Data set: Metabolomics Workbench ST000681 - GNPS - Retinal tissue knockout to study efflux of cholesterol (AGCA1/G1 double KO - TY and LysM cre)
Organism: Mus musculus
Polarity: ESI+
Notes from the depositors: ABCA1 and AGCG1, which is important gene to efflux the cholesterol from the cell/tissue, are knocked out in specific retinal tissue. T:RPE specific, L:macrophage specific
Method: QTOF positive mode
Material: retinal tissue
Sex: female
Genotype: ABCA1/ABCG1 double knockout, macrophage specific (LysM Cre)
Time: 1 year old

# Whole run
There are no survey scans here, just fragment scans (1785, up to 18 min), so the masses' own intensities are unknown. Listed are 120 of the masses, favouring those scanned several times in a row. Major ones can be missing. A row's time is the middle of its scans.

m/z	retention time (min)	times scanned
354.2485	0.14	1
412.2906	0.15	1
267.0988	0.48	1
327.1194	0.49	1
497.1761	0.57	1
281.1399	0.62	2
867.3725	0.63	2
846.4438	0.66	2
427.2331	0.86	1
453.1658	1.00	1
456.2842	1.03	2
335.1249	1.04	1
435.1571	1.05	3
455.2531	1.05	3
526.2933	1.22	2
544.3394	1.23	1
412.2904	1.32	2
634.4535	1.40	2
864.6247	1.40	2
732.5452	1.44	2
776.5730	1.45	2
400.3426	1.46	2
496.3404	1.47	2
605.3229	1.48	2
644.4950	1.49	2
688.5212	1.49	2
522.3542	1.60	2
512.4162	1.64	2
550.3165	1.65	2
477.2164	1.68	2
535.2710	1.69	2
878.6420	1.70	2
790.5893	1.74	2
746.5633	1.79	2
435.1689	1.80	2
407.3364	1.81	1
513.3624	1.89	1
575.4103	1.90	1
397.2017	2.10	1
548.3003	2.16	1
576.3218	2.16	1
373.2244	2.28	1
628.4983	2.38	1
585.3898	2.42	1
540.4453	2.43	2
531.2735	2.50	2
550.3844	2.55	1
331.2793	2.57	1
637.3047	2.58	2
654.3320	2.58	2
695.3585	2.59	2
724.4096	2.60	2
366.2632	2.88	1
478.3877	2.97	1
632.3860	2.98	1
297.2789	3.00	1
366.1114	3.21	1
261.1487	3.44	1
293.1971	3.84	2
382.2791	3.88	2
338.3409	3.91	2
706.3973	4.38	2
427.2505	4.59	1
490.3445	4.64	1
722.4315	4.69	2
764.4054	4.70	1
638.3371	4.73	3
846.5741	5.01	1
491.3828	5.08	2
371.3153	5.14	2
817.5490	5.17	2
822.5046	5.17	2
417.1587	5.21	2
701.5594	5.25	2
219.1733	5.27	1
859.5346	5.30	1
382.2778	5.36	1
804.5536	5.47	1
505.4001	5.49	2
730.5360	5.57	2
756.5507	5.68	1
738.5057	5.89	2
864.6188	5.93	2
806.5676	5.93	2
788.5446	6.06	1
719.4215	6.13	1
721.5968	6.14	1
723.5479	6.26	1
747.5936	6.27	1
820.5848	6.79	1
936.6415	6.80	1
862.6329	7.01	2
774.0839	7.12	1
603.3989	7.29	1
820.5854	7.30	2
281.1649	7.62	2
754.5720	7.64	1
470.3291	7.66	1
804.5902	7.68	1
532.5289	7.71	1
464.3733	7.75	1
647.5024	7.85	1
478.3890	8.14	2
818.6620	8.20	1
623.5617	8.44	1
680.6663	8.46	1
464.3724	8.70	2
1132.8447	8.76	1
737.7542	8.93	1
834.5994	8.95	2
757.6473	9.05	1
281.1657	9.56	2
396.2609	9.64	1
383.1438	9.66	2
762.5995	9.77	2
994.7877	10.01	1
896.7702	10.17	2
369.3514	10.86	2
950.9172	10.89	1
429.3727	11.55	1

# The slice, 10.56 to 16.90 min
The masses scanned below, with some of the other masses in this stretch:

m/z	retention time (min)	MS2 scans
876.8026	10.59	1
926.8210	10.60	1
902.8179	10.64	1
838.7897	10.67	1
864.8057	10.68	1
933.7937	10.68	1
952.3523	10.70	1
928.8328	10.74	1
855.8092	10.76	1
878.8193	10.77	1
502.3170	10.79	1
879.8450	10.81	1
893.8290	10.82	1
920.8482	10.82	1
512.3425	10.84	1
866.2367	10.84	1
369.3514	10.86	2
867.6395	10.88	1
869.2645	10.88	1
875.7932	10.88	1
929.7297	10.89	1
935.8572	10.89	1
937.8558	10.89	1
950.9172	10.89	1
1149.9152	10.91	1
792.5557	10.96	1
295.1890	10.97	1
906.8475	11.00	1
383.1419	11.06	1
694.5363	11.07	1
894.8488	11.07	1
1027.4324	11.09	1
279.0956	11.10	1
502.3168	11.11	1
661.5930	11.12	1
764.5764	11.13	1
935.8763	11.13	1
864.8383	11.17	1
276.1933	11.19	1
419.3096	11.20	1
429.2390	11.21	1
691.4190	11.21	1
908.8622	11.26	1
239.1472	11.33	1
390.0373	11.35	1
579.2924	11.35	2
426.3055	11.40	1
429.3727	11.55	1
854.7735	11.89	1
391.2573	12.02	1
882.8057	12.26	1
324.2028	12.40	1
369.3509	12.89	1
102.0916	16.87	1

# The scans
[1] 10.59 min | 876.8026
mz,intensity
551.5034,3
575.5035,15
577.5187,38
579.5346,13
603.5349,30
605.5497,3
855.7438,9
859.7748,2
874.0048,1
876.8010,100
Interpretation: [M+NH4]+ of TG 52:2, C55H102O6 (rule-based lipid annotation).
Assigned peaks: m/z 551.5034 C35H67O4+; m/z 575.5035 C37H67O4+; m/z 577.5187 C37H69O4+; m/z 579.5346 C37H71O4+; m/z 603.5349 C39H71O4+; m/z 605.5497 C39H73O4+; m/z 859.7748 C55H103O6+ (NH3 lost); m/z 876.8010 precursor

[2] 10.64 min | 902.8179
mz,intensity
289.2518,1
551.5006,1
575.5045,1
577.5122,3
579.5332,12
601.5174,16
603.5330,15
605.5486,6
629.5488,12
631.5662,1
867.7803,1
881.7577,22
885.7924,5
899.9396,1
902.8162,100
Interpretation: Lipid: TG 54:3 (C57H104O6, [M+NH4]+).
Assigned peaks: m/z 289.2518 C20H33O+; m/z 551.5006 C35H67O4+; m/z 575.5045 C37H67O4+; m/z 579.5332 C37H71O4+; m/z 601.5174 C39H69O4+; m/z 603.5330 C39H71O4+; m/z 605.5486 C39H73O4+; m/z 629.5488 C41H73O4+; m/z 867.7803 C57H103O5+ (H2O + NH3 lost); m/z 885.7924 C57H105O6+ (NH3 lost); m/z 902.8162 precursor

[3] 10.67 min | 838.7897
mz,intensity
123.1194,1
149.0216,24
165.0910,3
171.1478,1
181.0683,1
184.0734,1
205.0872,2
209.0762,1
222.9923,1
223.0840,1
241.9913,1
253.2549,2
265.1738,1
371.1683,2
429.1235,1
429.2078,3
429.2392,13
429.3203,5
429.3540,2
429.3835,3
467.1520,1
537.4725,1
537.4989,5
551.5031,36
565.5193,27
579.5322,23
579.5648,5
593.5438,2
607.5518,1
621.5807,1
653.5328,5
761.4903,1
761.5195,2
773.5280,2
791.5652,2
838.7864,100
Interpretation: triacylglycerol; TG 49:0; C52H100O6; [M+NH4]+. Only the total of carbons and double bonds is known.
Assigned peaks: m/z 165.0910 C10H13O2+; m/z 429.3203 C24H45O6+; m/z 429.3540 C25H49O5+; m/z 551.5031 C35H67O4+; m/z 565.5193 C36H69O4+; m/z 579.5322 C37H71O4+; m/z 838.7864 precursor

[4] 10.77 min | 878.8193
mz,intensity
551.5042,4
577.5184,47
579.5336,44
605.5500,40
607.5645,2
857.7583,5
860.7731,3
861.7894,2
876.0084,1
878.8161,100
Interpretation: Level 3: TG 52:1 | C55H104O6 | [M+NH4]+.
Assigned peaks: m/z 551.5042 C35H67O4+; m/z 577.5184 C37H69O4+; m/z 579.5336 C37H71O4+; m/z 605.5500 C39H73O4+; m/z 878.8161 precursor

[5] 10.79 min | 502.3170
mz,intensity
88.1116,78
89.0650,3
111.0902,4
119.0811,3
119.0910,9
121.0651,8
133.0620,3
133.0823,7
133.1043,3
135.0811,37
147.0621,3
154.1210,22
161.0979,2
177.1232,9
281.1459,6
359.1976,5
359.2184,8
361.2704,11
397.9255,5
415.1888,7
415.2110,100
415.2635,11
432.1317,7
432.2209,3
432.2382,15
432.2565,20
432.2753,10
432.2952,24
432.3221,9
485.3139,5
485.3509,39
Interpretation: Fragments with one fitting formula: 135.0811 C9H11O+, 121.0651 C8H9O+, 88.1116 C5H14N+. No formula scored well. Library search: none.

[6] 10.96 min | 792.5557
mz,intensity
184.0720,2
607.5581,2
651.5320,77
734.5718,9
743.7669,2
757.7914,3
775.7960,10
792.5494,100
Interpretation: PE 40:6, C45H78NO8P, [M+H]+; phosphatidylethanolamine by its class-specific fragments.

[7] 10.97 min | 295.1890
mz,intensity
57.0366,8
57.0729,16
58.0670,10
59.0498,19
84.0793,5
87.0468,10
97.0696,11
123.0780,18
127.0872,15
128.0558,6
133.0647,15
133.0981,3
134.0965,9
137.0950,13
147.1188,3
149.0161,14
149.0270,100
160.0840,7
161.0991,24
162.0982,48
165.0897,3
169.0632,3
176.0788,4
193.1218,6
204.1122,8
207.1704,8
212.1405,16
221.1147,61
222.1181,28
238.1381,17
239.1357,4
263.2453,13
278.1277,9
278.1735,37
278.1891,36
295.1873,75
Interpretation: Fragments with one fitting formula: 134.0965 C9H12N+, 59.0498 C3H7O+. No formula scored well. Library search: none.

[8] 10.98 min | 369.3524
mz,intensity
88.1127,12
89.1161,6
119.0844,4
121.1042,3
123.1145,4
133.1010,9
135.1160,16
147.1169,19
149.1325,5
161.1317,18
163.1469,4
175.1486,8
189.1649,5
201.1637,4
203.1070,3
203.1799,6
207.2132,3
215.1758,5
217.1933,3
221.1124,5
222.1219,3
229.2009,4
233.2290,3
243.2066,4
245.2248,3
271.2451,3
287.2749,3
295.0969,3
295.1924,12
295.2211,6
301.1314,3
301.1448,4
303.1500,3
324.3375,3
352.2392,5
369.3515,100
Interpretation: Composition C27H45+; not identified further.

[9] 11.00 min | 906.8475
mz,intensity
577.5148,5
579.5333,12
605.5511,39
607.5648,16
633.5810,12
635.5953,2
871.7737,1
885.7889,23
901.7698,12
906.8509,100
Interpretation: Level 3: TG 54:1 | C57H108O6 | [M+NH4]+.
Assigned peaks: m/z 577.5148 C37H69O4+; m/z 579.5333 C37H71O4+; m/z 605.5511 C39H73O4+; m/z 607.5648 C39H75O4+; m/z 633.5810 C41H77O4+; m/z 635.5953 C41H79O4+; m/z 906.8509 precursor

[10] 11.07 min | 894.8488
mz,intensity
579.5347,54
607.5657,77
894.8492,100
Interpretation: triacylglycerol; TG 53:0; C56H108O6; [M+NH4]+. Sum composition; the individual chains are not resolved.
Assigned peaks: m/z 579.5347 C37H71O4+; m/z 607.5657 C39H75O4+; m/z 894.8492 precursor

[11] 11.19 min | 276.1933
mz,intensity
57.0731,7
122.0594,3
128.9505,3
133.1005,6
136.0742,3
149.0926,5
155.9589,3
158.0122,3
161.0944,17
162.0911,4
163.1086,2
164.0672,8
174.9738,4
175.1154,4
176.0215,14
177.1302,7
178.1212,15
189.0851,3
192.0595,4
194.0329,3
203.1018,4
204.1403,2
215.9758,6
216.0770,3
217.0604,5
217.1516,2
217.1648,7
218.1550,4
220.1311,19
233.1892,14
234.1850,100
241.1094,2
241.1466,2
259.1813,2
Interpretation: Neutral losses: C4H8 to 220.1311. Fragments with one fitting formula: 133.1005 C10H13+. No formula scored well. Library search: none.

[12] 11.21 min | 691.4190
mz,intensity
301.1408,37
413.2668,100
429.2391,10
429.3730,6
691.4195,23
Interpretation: Tentative composition C40H60NaO8+. A better scan would help confirm this.
Assigned peaks: m/z 301.1408 C16H22NaO4+; m/z 429.2391 C27H34NaO3+; m/z 429.3730 C29H49O2+; m/z 691.4195 precursor

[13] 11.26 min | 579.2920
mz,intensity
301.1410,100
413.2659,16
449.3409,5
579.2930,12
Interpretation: Composition C32H44NaO8+; not identified further.

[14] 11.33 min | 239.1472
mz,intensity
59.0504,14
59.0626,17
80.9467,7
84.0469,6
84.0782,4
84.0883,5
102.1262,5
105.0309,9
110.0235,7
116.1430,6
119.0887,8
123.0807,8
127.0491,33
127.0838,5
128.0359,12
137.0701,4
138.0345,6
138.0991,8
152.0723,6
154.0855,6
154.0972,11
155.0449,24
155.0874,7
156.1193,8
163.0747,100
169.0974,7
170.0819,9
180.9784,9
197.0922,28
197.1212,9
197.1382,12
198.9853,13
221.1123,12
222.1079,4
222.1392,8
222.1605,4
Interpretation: Fragments with one fitting formula: 123.0807 C8H11O+, 116.1430 C7H18N+. No formula scored well. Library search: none.

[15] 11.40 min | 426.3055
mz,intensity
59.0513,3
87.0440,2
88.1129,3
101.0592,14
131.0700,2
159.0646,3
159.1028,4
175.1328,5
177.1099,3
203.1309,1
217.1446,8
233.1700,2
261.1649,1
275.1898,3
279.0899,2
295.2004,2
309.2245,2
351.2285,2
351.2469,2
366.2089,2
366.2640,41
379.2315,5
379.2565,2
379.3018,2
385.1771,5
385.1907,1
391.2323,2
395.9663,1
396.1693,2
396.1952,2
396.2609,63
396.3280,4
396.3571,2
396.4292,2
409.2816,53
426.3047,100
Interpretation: No formula scored well. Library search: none.

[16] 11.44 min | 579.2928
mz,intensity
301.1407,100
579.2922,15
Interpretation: Composition C32H44NaO8+; not identified further. A better scan would help confirm this.
Assigned peaks: m/z 301.1407 C16H22NaO4+; m/z 579.2922 precursor

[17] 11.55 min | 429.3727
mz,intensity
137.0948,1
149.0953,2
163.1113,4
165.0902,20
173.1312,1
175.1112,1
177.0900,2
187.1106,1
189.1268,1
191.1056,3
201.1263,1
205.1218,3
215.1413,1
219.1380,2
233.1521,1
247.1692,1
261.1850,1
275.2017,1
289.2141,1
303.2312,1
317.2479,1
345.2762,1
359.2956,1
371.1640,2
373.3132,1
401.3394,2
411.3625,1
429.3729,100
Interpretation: Composition C29H49O2+; not identified further. Class: Prenol lipids.
Assigned peaks: m/z 149.0953 C10H13O+; m/z 163.1113 C11H15O+; m/z 165.0902 C10H13O2+; m/z 175.1112 C12H15O+; m/z 177.0900 C11H13O2+; m/z 191.1056 C12H15O2+; m/z 201.1263 C14H17O+; m/z 205.1218 C13H17O2+; m/z 219.1380 C14H19O2+; m/z 233.1521 C15H21O2+; m/z 303.2312 C20H31O2+; m/z 317.2479 C21H33O2+; m/z 401.3394 C27H45O2+ (C2H4 lost); m/z 411.3625 C29H47O+ (H2O lost); m/z 429.3729 precursor

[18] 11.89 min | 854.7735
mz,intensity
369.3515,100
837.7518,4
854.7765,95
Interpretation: A weak lead: CE 32:6, C59H96O2, [M+NH4]+.
Assigned peaks: m/z 369.3515 C27H45+; m/z 854.7765 precursor

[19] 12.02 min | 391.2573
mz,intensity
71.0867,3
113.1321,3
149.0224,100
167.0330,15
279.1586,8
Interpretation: Candidate ion formulas, none certain: C22H35N2O4+, score 0.24. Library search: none.

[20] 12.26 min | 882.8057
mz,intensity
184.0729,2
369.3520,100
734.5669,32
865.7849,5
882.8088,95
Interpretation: A weak lead: CE 34:6, C61H100O2, [M+NH4]+.
Assigned peaks: m/z 369.3520 C27H45+; m/z 882.8088 precursor

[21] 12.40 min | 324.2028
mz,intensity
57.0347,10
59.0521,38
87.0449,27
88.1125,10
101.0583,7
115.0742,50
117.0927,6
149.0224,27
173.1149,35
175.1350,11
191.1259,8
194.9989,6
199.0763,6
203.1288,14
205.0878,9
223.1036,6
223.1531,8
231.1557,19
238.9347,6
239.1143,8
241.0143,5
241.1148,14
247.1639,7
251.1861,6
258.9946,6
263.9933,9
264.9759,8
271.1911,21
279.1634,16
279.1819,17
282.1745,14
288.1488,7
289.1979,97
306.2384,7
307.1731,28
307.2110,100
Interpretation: Tentative composition C14H30NO7+. This spectrum alone may not be enough to confirm it.

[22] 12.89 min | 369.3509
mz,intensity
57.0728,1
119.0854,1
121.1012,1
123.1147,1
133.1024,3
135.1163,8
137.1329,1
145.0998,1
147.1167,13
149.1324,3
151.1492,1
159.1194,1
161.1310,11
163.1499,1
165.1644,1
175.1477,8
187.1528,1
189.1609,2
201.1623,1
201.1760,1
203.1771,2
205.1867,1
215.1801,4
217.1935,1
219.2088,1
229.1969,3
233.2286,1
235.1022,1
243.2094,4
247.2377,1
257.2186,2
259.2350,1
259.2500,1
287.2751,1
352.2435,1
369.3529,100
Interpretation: Tentatively Cholesterol, CC(C)CCCC(C)C1CCC2C3CC=C4CC(O)CCC4(C)C3CCC12C or a related isomer (C27H46O, [M+H-H2O]+). Class: Steroids and steroid derivatives.
Ranked candidates for C27H46O [M+H-H2O]+: Cholesterol, CC(C)CCCC(C)C1CCC2C3CC=C4CC(O)CCC4(C)C3CCC12C, p=0.29; something else, p=0.71
Assigned peaks: m/z 119.0854 C9H11+; m/z 121.1012 C9H13+; m/z 135.1163 C10H15+; m/z 137.1329 C10H17+; m/z 147.1167 C11H15+; m/z 149.1324 C11H17+; m/z 165.1644 C12H21+; m/z 175.1477 C13H19+; m/z 201.1623 C15H21+; m/z 215.1801 C16H23+; m/z 217.1935 C16H25+; m/z 243.2094 C18H27+; m/z 369.3529 precursor

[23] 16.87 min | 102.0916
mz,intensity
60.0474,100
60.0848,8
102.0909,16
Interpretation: Tentative composition C5H12NO+. Some main peaks are unassigned, so the spectrum may be mixed.

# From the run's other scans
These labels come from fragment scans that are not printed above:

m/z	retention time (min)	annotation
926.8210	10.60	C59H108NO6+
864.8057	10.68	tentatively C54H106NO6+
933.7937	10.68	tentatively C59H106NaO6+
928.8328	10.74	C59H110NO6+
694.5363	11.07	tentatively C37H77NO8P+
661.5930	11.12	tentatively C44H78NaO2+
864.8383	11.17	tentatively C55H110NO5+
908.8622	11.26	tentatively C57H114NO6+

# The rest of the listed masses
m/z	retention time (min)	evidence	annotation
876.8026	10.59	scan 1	TG 52:2, C55H102O6 [M+NH4]+
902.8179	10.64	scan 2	TG 54:3, C57H104O6 [M+NH4]+
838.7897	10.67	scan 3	TG 49:0, C52H100O6 [M+NH4]+
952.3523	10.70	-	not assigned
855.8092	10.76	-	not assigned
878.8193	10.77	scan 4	TG 52:1, C55H104O6 [M+NH4]+
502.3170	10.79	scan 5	not assigned
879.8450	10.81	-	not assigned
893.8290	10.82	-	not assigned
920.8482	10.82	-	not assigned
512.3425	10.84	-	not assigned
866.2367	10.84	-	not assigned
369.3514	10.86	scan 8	probably C27H45+
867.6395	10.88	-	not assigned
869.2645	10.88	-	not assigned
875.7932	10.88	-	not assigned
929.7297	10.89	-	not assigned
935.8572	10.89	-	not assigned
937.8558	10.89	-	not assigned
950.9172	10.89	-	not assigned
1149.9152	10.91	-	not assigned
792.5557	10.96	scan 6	PE 40:6, C45H78NO8P [M+H]+
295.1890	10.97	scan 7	not assigned
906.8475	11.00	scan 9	TG 54:1, C57H108O6 [M+NH4]+
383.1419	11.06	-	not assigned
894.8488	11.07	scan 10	TG 53:0, C56H108O6 [M+NH4]+
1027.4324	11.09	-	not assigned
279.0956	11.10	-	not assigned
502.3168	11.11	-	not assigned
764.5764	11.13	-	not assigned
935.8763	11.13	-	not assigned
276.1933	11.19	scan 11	not assigned
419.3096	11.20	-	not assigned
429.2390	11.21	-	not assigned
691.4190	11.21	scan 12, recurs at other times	tentatively C40H60NaO8+ (perhaps background, or a peak's tail)
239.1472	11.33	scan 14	not assigned
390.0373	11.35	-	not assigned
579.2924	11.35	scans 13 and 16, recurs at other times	C32H44NaO8+ (perhaps background, or a peak's tail)
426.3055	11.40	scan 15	not assigned
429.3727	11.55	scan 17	C29H49O2+
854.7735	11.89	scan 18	tentatively CE 32:6, C59H96O2 [M+NH4]+
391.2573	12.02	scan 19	not assigned
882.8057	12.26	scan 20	tentatively CE 34:6, C61H100O2 [M+NH4]+
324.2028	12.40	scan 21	tentatively C14H30NO7+
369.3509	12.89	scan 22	tentatively Cholesterol or an isomer, C27H46O [M+H-H2O]+
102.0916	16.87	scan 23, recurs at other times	tentatively C5H12NO+ (the spectrum may be mixed) (perhaps background, or a peak's tail)